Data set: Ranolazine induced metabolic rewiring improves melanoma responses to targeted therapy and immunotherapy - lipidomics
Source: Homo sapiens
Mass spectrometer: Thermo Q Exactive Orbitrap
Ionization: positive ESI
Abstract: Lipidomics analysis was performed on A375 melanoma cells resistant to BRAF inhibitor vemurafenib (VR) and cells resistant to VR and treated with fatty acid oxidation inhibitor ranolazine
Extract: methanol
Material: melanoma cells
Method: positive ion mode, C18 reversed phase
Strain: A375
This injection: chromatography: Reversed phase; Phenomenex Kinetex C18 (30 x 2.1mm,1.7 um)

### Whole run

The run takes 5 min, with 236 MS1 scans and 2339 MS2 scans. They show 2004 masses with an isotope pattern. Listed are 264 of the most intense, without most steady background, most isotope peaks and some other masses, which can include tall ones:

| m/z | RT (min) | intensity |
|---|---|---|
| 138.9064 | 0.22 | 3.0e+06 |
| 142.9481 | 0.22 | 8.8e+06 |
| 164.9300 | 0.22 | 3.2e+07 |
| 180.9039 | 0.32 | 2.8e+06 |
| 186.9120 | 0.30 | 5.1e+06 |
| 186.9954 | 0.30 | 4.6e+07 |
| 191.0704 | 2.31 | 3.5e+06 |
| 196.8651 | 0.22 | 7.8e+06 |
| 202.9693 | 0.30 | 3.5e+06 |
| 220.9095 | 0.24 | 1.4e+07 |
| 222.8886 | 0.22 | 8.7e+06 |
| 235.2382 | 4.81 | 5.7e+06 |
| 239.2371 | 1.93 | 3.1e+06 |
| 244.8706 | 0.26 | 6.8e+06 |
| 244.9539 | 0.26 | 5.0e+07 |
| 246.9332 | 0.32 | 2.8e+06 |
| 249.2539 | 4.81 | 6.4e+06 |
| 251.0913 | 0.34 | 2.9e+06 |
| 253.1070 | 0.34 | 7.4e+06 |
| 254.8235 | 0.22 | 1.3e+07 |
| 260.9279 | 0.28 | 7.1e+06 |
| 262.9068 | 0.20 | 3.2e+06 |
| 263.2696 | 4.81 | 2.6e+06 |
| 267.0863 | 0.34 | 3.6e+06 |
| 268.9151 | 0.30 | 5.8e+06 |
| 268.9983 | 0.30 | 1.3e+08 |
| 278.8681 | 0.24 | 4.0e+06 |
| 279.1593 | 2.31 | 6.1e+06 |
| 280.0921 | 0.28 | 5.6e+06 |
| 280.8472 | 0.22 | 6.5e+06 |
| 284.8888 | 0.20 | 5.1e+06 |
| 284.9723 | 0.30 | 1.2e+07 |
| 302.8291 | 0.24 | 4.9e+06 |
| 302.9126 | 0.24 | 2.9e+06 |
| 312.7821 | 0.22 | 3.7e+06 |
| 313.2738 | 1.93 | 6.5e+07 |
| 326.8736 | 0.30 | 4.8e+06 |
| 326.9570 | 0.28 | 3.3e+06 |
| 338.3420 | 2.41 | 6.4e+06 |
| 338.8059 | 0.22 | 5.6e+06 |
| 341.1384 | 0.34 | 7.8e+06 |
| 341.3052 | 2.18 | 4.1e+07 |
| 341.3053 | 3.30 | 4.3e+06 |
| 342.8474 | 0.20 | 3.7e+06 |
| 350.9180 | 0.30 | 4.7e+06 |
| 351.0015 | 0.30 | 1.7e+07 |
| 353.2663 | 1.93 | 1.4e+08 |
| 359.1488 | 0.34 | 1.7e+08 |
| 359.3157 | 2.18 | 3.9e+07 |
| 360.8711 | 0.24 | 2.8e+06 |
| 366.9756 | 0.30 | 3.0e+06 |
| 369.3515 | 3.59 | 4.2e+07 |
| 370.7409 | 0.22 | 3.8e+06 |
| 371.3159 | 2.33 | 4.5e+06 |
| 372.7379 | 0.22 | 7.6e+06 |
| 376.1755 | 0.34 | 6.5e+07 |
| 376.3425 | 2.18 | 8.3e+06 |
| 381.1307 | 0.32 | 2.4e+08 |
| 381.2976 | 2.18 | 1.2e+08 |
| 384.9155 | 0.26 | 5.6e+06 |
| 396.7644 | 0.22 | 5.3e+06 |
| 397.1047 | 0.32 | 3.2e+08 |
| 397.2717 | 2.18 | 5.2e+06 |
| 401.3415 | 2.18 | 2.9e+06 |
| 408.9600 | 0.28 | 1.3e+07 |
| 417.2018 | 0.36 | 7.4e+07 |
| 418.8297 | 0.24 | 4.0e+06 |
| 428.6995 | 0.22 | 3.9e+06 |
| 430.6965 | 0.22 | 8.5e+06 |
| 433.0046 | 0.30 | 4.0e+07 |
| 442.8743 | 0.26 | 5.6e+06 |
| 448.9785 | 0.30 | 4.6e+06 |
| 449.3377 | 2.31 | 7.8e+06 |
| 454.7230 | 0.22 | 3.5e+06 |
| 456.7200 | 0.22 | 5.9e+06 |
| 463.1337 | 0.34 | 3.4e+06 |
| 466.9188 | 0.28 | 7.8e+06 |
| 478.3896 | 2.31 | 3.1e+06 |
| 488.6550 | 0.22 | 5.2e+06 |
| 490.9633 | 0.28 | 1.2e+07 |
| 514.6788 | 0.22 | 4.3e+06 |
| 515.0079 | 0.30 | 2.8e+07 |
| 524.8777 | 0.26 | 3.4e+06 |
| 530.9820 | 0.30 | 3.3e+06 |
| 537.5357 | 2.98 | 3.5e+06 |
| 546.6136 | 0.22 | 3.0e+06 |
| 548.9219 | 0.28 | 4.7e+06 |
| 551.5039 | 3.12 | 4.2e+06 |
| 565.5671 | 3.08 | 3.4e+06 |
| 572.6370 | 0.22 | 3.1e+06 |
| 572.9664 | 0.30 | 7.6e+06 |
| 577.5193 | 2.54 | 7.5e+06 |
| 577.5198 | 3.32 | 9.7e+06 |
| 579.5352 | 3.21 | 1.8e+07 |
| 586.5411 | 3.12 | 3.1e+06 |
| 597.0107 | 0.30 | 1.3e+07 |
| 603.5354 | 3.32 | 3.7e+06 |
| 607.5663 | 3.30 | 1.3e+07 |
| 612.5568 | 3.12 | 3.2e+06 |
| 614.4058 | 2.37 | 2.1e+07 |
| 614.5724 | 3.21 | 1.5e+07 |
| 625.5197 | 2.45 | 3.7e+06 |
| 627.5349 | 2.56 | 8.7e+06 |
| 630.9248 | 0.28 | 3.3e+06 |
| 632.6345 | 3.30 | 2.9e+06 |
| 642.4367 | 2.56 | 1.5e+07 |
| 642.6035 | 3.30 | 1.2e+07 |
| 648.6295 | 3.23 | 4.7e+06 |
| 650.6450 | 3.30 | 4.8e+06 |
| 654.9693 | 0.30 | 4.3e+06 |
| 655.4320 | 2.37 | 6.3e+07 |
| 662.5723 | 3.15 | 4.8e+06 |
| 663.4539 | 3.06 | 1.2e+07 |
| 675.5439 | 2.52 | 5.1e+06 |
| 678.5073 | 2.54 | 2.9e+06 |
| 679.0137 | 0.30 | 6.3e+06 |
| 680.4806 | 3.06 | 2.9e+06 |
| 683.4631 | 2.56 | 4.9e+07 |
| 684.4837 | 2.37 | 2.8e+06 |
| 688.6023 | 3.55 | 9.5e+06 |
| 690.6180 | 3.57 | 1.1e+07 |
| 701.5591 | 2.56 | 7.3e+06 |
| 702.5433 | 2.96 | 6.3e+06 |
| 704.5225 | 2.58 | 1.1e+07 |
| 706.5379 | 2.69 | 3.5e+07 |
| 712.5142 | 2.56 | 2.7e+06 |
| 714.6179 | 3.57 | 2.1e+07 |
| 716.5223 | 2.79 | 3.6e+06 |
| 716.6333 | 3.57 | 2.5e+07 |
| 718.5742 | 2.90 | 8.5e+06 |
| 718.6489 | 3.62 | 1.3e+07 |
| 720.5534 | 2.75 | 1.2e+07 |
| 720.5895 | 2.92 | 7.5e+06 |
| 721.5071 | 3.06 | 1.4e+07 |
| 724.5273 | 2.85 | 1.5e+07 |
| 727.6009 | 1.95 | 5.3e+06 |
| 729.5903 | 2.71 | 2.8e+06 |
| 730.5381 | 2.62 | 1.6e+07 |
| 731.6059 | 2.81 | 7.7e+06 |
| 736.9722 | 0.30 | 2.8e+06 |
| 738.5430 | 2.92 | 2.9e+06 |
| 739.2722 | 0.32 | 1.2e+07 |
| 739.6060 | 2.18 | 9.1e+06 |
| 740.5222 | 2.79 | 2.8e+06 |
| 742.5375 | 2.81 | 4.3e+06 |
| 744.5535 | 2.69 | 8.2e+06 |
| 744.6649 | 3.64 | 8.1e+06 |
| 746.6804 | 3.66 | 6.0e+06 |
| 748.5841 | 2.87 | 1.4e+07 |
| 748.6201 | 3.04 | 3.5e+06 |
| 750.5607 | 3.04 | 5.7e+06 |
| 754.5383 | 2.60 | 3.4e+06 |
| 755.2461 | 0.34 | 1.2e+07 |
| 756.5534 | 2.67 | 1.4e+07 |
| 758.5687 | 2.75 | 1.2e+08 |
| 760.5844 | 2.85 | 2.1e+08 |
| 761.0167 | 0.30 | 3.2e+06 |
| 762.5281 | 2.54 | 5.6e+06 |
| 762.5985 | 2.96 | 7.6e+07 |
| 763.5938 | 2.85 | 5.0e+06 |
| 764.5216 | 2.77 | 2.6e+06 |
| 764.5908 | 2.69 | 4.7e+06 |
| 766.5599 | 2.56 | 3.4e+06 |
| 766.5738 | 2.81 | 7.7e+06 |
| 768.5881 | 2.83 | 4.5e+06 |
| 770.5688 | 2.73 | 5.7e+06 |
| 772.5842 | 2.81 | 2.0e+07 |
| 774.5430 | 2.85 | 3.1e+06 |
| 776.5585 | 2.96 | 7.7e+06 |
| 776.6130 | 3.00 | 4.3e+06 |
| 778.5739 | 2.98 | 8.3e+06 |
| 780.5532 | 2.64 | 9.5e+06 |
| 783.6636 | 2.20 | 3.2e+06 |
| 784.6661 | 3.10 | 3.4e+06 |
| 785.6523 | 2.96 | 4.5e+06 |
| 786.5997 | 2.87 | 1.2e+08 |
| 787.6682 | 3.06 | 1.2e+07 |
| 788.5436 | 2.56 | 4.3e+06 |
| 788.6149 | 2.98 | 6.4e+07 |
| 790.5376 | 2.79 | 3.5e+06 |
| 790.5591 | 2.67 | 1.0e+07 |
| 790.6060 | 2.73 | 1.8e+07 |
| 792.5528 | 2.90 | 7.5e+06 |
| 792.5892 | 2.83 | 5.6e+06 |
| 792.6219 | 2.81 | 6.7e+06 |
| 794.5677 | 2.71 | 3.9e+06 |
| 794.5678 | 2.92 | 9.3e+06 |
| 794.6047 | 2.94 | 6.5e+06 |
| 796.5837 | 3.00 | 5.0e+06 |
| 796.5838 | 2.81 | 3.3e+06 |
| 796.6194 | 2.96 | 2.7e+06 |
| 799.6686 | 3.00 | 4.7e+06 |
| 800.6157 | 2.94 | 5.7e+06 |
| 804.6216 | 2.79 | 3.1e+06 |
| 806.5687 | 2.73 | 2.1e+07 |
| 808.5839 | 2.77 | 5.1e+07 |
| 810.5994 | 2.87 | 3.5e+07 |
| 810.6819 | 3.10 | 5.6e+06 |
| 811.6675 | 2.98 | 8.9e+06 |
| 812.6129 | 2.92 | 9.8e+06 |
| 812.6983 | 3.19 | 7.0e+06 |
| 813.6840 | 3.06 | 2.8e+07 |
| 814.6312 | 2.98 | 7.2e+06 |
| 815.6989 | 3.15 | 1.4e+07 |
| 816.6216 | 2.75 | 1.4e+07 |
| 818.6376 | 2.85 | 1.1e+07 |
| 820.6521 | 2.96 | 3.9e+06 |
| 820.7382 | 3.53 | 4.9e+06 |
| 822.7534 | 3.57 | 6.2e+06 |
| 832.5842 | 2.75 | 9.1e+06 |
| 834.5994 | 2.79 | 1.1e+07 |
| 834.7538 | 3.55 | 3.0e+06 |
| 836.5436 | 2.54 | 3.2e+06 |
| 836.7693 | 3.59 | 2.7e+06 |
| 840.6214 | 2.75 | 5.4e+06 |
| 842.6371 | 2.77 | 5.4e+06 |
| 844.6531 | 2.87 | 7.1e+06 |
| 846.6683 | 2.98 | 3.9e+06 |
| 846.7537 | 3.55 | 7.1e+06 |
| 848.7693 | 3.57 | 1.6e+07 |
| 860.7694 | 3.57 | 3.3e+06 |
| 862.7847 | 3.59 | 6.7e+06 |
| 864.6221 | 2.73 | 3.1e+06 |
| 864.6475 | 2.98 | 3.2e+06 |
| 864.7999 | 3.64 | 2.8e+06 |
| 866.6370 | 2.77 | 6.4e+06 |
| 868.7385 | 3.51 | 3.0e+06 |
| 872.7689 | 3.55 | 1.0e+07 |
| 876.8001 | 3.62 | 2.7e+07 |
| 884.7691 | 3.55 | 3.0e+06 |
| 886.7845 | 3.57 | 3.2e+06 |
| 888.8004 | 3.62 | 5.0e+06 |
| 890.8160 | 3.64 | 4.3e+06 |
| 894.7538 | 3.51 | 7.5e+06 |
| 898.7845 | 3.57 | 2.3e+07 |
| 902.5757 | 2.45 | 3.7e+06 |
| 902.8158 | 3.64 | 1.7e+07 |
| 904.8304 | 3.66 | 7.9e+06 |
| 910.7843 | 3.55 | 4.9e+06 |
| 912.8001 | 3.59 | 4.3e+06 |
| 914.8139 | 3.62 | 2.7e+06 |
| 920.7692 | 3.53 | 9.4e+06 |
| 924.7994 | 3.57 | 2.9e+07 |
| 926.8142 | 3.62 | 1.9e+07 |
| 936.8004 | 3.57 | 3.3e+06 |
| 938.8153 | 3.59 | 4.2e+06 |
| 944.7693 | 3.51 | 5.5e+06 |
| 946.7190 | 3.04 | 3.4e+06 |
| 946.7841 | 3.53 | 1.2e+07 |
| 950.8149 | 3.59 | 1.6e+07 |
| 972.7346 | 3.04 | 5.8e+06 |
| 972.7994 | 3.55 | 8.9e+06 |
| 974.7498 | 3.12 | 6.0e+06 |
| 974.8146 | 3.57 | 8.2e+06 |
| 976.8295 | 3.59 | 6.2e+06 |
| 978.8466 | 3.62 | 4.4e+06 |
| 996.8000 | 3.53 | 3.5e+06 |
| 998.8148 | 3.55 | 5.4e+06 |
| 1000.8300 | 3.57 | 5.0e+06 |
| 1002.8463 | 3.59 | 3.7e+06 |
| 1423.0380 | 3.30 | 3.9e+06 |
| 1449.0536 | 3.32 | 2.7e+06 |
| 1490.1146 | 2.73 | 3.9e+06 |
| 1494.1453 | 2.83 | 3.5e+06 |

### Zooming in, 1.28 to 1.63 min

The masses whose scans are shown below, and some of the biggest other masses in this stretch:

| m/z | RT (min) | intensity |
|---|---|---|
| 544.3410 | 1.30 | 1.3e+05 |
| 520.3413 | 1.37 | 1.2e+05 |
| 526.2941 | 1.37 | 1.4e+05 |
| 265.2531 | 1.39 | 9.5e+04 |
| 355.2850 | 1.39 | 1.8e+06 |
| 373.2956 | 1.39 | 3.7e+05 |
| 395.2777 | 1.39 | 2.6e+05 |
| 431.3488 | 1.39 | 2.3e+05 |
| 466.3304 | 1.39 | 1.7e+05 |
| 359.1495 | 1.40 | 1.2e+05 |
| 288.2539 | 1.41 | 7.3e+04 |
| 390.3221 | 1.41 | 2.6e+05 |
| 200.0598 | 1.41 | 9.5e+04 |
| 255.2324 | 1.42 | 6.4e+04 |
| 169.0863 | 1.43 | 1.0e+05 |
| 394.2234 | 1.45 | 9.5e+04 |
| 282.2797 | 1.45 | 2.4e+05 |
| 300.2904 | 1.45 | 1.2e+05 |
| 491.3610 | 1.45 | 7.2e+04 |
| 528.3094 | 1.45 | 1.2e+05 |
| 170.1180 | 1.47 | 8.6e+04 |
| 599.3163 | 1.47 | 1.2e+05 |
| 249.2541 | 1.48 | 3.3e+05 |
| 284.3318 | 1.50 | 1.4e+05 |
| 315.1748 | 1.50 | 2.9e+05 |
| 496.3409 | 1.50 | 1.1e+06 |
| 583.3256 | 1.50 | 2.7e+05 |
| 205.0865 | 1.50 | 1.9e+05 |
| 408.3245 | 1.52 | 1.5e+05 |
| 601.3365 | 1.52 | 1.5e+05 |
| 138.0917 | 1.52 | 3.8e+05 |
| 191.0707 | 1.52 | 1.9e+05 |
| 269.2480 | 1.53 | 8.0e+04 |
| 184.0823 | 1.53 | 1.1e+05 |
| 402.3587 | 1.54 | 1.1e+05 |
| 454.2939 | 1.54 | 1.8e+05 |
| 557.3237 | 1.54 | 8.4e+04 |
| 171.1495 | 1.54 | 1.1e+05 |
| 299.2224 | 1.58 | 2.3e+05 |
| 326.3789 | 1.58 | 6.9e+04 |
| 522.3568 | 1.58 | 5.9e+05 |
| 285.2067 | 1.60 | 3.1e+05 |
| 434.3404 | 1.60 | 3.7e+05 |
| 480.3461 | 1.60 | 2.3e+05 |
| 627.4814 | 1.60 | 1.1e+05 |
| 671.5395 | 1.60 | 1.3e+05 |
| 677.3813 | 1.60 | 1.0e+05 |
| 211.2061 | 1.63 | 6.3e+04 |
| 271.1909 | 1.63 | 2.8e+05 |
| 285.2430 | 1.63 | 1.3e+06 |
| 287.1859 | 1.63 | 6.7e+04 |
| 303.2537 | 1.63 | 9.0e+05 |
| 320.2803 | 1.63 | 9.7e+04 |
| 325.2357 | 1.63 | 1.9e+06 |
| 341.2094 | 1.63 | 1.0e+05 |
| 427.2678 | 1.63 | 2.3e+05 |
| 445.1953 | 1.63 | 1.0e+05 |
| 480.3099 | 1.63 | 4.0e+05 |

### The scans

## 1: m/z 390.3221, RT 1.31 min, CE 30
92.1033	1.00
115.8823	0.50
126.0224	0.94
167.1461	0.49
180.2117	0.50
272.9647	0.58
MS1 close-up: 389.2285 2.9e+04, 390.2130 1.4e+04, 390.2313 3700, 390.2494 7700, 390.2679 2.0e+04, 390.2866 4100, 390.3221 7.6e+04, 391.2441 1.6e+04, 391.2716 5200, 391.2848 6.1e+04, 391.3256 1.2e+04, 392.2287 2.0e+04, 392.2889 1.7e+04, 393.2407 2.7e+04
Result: Composition C21H44NO5+; not identified further. This scan alone may not settle the call. Some main peaks are unassigned, so the spectrum may be mixed.

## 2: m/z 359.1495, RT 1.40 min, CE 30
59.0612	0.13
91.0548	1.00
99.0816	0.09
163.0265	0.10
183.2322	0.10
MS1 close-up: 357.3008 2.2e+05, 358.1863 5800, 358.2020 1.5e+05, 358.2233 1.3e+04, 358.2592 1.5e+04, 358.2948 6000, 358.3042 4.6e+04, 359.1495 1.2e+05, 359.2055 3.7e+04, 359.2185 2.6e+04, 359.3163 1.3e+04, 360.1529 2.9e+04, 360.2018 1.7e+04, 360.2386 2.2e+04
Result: Ion C20H23O6+, likely [M+H]+ of C20H22O6; structure open. This scan alone may not settle the call. Confidence 0.81.
Peak formulas, by exact mass:
91.0548 = C7H7+
99.0816 = C6H11O+

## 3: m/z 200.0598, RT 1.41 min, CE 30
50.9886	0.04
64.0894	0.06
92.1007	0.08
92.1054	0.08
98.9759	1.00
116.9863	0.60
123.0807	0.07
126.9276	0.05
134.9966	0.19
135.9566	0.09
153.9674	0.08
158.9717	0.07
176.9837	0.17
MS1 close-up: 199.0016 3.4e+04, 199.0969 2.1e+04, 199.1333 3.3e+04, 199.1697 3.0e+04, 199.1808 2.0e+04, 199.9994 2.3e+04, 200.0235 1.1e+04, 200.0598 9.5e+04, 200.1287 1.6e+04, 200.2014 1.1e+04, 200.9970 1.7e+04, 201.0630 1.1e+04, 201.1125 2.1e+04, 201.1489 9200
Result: Reads as calcium adduct ion (CaC7H14NO3+). Confidence 0.78.

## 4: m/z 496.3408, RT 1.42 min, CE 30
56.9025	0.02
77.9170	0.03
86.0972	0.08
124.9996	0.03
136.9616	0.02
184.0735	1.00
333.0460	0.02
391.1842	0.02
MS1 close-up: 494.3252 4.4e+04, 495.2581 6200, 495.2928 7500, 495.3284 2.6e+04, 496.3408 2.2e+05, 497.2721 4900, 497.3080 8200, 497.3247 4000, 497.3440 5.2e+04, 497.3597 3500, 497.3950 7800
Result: Composition C24H51NO7P+; not identified further. Confidence 1.00.
Peak formulas, by exact mass:
86.0972 = C5H12N+
184.0735 = C5H15NO4P+

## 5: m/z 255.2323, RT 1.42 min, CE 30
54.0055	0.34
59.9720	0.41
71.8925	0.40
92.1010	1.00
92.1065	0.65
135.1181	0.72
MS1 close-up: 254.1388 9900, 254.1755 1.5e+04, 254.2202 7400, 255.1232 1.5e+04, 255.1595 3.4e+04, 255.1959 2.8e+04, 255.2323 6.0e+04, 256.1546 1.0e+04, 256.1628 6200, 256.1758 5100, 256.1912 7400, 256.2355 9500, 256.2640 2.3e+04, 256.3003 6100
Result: Best ion formula, uncertain: C16H31O2+. Some main peaks are unassigned, so the spectrum may be mixed. The spectrum may be mixed.

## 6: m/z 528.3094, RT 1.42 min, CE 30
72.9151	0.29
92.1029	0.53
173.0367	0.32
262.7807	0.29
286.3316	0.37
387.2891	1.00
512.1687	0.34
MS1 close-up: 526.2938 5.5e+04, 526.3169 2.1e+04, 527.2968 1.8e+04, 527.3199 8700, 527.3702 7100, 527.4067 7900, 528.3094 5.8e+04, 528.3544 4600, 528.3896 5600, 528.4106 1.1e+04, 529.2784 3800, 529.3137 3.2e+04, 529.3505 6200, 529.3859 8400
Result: Fragments are those of a lysophosphatidylethanolamine. Mass fits LPE 22:5, C27H46NO7P, as [M+H]+.
Peak formulas, by exact mass:
173.0367 = C7H10O3P+

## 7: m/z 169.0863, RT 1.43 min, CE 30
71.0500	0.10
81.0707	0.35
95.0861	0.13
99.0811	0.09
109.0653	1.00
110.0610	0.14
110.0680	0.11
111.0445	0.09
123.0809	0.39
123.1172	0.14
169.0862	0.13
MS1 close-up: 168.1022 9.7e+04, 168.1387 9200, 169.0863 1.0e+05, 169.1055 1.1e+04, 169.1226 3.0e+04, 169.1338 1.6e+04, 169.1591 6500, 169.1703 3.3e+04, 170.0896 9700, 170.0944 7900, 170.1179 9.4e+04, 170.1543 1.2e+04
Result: Ion C9H13O3+, likely [M+H]+ of C9H12O3; structure open. Confidence 0.92.
Peak formulas, by exact mass:
71.0500 = C4H7O+
81.0707 = C6H9+
95.0861 = C7H11+
99.0811 = C6H11O+
109.0653 = C7H9O+
111.0445 = C6H7O2+
123.0809 = C8H11O+
169.0862 = precursor
Candidates for C9H12O3 [M+H]+, with the chance of each:
3-methyl-2-(3-oxobutyl)-2H-furan-5-one, CC(=O)CCC1OC(=O)C=C1C, p=40%
3,5-dimethyl-5-(2-oxopropyl)furan-2-one, CC(=O)CC1(C)C=C(C)C(=O)O1, p=10%
CC(=O)CCC1=C(C)COC1=O (in silico), p=5%
not listed, p=45%

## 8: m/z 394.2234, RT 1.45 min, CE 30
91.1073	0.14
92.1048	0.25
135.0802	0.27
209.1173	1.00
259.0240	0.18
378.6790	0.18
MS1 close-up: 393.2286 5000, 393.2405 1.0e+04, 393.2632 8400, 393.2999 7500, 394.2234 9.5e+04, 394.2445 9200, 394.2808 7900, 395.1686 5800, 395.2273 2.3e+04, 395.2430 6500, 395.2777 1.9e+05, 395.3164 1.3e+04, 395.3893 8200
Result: Likely Bisphenol A bis(2,3-dihydroxypropyl) ether, CC(C)(c1ccc(OCC(O)CO)cc1)c1ccc(OCC(O)CO)cc1 (C21H28O6, [M+NH4]+). This scan alone may not settle the call. Confidence 0.84.
Peak formulas, by exact mass:
135.0802 = C9H11O+
209.1173 = C12H17O3+ from *C(C)(C)c1ccc(OCC(O)CO)cc1
Candidates for C21H28O6 [M+NH4]+, with the chance of each:
Bisphenol A bis(2,3-dihydroxypropyl) ether, CC(C)(c1ccc(OCC(O)CO)cc1)c1ccc(OCC(O)CO)cc1, p=84%
not listed, p=16%

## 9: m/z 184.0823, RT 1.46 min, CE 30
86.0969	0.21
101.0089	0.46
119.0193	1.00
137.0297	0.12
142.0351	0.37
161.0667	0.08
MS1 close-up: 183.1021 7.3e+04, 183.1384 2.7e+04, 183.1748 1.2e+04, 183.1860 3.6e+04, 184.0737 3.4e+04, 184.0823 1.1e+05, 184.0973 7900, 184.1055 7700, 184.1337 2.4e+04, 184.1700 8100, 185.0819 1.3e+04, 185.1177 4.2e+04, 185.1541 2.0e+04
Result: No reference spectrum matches. No formula scored well. Mass differences fit C3H6 to 142.0351.

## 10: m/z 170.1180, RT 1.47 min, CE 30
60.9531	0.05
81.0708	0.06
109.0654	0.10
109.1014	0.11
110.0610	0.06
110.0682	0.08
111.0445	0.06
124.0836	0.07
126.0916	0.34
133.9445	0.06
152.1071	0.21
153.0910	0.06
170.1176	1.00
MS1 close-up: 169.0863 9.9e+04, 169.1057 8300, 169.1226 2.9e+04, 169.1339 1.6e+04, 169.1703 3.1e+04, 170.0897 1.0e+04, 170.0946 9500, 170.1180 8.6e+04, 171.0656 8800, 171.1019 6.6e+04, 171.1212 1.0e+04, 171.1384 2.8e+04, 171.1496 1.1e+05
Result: Composition C9H16NO2+; not identified further. Confidence 0.98.
Peak formulas, by exact mass:
81.0708 = C6H9+
109.0654 = C7H9O+
109.1014 = C8H13+
110.0610 = C6H8NO+
111.0445 = C6H7O2+
126.0916 = C7H12NO+
152.1071 = C9H14NO+
153.0910 = C9H13O2+
170.1176 = precursor

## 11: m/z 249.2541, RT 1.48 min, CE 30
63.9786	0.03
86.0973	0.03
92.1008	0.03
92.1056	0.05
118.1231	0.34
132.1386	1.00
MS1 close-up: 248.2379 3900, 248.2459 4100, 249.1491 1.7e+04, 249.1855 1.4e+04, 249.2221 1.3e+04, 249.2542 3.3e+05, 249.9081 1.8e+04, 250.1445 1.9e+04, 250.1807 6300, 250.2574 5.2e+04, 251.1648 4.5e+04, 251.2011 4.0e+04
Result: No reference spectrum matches. No formula scored well. Fragments with one fitting formula: 132.1386 C7H18NO+, 118.1231 C6H16NO+.

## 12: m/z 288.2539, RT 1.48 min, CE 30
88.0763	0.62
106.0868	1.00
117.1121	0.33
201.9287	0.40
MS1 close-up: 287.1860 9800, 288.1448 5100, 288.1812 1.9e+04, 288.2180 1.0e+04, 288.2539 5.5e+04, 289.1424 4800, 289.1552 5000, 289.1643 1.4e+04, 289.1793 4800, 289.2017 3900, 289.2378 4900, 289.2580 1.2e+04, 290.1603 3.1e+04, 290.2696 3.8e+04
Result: [M+H]+ of C16H33NO3; a weak lead is Lauryl diethanolamide, CCCCCCCCCCCC(=O)N(CCO)CCO or something close to it. Confidence 0.69.
Peak formulas, by exact mass:
88.0763 = C4H10NO+
106.0868 = C4H12NO2+

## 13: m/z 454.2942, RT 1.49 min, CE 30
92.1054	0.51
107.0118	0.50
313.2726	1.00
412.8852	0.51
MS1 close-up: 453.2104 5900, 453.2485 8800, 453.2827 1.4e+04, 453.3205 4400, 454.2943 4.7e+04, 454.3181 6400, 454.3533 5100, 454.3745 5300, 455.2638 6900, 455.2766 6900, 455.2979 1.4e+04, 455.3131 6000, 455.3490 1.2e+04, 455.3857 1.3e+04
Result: Best ion formula, uncertain: C21H45NO7P+. This scan alone may not settle the call.

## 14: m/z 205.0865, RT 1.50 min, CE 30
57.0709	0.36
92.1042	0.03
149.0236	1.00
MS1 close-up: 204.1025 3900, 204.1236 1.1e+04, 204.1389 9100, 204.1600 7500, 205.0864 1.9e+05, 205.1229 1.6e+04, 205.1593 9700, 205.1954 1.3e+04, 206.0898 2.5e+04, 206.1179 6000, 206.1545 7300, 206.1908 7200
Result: Best ion formula, uncertain: C12H13O3+. Confidence 0.83.
Peak formulas, by exact mass:
57.0709 = C4H9+
149.0236 = C8H5O3+

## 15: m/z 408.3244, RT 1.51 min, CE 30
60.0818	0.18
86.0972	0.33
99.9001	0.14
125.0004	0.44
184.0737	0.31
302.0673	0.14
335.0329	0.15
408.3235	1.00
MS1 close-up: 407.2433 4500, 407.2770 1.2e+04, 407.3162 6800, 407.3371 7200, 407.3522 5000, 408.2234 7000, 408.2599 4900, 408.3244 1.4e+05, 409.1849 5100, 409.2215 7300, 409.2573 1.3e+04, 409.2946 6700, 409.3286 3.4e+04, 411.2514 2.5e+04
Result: Composition C21H47NO4P+; not identified further. Confidence 0.96.
Peak formulas, by exact mass:
60.0818 = C3H10N+
86.0972 = C5H12N+
125.0004 = C2H6O4P+
184.0737 = C5H15NO4P+
408.3235 = precursor

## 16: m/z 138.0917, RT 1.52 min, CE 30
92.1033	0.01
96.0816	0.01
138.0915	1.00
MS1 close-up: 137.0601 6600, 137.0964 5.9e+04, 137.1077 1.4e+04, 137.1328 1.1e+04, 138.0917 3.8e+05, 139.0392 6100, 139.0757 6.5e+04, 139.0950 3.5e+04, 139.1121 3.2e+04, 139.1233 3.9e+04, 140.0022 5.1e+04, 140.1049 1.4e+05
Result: Composition C8H12NO+; not identified further. This scan alone may not settle the call. Confidence 0.98.
Peak formulas, by exact mass:
96.0816 = C6H10N+
138.0915 = precursor
Candidates for C8H11NO [M+H]+, with the chance of each:
2-Acetyl-1-ethylpyrrole, CCn1cccc1C(C)=O, p=14%
not listed, p=86%

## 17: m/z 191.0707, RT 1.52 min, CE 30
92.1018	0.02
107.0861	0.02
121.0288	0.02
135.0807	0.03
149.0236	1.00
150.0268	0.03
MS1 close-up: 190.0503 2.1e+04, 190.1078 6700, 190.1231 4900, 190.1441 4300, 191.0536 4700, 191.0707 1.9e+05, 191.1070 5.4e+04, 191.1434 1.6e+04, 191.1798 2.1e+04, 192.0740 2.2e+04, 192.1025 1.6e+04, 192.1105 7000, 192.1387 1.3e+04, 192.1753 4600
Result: Best ion formula, uncertain: C11H11O3+. Confidence 0.81.
Peak formulas, by exact mass:
149.0236 = C8H5O3+

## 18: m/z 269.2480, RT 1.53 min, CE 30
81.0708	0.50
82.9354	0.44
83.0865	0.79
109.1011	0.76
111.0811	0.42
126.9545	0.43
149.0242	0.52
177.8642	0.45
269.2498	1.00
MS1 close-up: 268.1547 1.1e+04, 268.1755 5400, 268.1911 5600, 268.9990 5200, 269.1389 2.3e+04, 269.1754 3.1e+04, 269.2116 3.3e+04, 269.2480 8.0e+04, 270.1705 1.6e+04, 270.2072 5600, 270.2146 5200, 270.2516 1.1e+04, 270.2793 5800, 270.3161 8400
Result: Best ion formula, uncertain: C17H33O2+. Confidence 0.70. The spectrum may be mixed.
Peak formulas, by exact mass:
81.0708 = C6H9+
83.0865 = C6H11+
109.1011 = C8H13+
111.0811 = C7H11O+
269.2498 = precursor
Candidates for C17H32O2 [M+H]+, with the chance of each:
12Z-Pentadecenyl acetate, CCC=CCCCCCCCCCCCOC(C)=O, p=11%
10Z-Pentadecenyl acetate, CCCCC=CCCCCCCCCCOC(C)=O, p=5%
tetradec-9-enyl propanoate, CCCCC=CCCCCCCCCOC(=O)CC, p=4%
not listed, p=80%

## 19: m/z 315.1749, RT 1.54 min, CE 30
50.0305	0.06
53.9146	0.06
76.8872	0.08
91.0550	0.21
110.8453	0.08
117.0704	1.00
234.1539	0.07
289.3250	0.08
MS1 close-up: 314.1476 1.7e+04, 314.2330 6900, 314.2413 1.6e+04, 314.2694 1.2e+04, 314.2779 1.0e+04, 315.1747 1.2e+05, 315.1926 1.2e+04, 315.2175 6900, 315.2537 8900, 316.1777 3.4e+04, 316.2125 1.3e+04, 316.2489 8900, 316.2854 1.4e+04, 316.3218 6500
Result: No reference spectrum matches. Ranked ion formulas (unconfirmed): C23H23O+ 0.58. Assuming C23H23O+: assigned ions: 117.0704 C9H9+, 91.0550 C7H7+.

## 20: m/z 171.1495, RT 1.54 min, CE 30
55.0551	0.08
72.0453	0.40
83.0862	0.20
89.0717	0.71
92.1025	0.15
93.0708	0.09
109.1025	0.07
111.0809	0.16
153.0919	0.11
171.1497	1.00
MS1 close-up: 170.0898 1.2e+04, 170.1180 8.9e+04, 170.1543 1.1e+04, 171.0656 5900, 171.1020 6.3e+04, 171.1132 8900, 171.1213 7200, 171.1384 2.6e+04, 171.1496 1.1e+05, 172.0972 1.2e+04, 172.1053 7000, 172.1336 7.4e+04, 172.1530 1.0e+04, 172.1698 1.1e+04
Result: Tentatively 3-Cyclohexyl-1,1-dimethylurea, CN(C)C(=O)NC1CCCCC1 (C9H18N2O, [M+H]+). Confidence 0.64. The spectrum may be mixed.
Peak formulas, by exact mass:
55.0551 = C4H7+
72.0453 = C3H6NO+
83.0862 = C6H11+
89.0717 = C3H9N2O+
93.0708 = C7H9+
109.1025 = C8H13+
111.0809 = C7H11O+
171.1497 = precursor
Candidates for C9H18N2O [M+H]+, with the chance of each:
3-Cyclohexyl-1,1-dimethylurea, CN(C)C(=O)NC1CCCCC1, p=64%
not listed, p=36%

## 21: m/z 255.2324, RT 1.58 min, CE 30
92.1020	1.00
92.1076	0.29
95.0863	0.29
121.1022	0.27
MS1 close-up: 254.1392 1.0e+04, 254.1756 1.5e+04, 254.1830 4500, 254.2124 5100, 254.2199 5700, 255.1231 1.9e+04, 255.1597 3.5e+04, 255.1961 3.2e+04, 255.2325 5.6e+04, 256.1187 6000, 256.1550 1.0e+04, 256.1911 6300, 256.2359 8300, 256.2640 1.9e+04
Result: Best ion formula, uncertain: C16H31O2+. Some main peaks are unassigned, so the spectrum may be mixed. The spectrum may be mixed.

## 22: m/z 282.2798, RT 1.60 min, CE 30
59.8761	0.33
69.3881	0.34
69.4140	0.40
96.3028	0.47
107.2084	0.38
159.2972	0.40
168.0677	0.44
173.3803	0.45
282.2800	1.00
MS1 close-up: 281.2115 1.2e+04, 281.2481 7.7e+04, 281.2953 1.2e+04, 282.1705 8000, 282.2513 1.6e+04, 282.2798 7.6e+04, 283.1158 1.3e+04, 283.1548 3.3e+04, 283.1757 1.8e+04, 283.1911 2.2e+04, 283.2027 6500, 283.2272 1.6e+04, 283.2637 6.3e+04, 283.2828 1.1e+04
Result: Best ion formula, uncertain: C18H36NO+. This scan alone may not settle the call. Some main peaks are unassigned, so the spectrum may be mixed.

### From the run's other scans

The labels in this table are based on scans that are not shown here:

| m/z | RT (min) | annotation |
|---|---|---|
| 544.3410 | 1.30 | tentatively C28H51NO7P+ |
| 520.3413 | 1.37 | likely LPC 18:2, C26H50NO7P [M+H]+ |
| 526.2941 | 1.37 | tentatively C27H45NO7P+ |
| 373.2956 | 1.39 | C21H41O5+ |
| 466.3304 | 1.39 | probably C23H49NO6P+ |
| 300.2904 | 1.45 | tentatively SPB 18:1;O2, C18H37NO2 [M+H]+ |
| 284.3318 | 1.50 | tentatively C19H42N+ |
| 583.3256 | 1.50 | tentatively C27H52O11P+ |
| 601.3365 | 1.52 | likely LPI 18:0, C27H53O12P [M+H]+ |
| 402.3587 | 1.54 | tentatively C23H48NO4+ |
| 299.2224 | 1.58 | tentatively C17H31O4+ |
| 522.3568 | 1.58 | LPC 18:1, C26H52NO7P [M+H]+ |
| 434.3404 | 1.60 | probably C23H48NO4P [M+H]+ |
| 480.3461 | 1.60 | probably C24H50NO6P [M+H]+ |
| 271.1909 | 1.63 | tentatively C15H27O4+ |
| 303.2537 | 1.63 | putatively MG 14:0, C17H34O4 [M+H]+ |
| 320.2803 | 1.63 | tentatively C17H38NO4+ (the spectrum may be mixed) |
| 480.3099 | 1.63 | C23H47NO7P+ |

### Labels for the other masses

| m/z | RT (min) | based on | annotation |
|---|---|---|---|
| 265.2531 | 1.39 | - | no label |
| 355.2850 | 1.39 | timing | probably [M+H-H2O]+ of the molecule that gives 373.2956 (C21H40O5) |
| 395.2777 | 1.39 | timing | probably [M+Na]+ of the molecule that gives 373.2956 (C21H40O5) |
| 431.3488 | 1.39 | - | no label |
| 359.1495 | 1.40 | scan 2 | probably C20H22O6 [M+H]+ |
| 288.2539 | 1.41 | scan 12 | tentatively Lauryl diethanolamide or an isomer, C16H33NO3 [M+H]+, usually a lab contaminant |
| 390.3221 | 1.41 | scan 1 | probably C21H44NO5+ (the spectrum may be mixed) |
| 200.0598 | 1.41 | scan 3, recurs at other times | probably a calcium adduct ion (perhaps background, or a peak's tail) |
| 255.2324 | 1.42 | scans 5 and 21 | tentatively C16H31O2+ (the spectrum may be mixed) |
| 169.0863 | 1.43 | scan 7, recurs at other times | probably C9H12O3 [M+H]+ (perhaps background, or a peak's tail) |
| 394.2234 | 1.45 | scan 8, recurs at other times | likely Bisphenol A bis(2,3-dihydroxypropyl) ether, C21H28O6 [M+NH4]+, usually a lab contaminant (perhaps background, or a peak's tail) |
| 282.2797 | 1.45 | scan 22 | tentatively C18H36NO+ (the spectrum may be mixed) |
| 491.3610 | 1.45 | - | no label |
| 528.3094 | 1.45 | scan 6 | LPE 22:5, C27H46NO7P [M+H]+ |
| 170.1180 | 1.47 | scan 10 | C9H16NO2+ |
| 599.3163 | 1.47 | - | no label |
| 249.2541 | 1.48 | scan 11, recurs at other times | no label (perhaps background, or a peak's tail) |
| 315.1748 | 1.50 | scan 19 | no label |
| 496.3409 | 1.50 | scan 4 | C24H51NO7P+ |
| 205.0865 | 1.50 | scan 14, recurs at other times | tentatively C12H13O3+ (perhaps background, or a peak's tail) |
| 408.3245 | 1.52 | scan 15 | C21H47NO4P+ |
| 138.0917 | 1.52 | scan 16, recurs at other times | probably C8H12NO+ (perhaps background, or a peak's tail) |
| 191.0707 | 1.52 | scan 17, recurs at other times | tentatively C11H11O3+ (perhaps background, or a peak's tail) |
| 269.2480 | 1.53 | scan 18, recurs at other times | tentatively C17H33O2+ (the spectrum may be mixed) (perhaps background, or a peak's tail) |
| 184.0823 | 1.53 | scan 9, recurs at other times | no label (perhaps background, or a peak's tail) |
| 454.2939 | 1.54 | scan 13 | tentatively C21H45NO7P+ |
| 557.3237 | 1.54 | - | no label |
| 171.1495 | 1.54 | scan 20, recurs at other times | tentatively 3-Cyclohexyl-1,1-dimethylurea, C9H18N2O [M+H]+ (the spectrum may be mixed) (perhaps background, or a peak's tail) |
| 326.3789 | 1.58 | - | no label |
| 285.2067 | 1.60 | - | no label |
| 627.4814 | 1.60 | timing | probably [2M+Na]+ of the molecule that gives 303.2537 (putatively MG 14:0) |
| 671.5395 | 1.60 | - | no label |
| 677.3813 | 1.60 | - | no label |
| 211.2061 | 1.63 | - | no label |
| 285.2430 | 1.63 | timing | probably [M+H-H2O]+ of the molecule that gives 303.2537 (putatively MG 14:0) |
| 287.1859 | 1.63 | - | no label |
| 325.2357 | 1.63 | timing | probably [M+Na]+ of the molecule that gives 303.2537 (putatively MG 14:0) |
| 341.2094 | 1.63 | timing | probably [M+K]+ of the molecule that gives 303.2537 (putatively MG 14:0) |
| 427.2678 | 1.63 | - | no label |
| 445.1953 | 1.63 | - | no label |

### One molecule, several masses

- At 1.39 min, 3 masses probably come from one molecule, C21H40O5: 373.2956 [M+H]+, 395.2777 [M+Na]+ and 355.2850 [M+H-H2O]+.
- At 1.63 min, 5 masses probably come from one molecule, putatively MG 14:0 (C17H34O4): 303.2537 [M+H]+, 325.2357 [M+Na]+, 341.2094 [M+K]+, 285.2430 [M+H-H2O]+ and 627.4814 [2M+Na]+.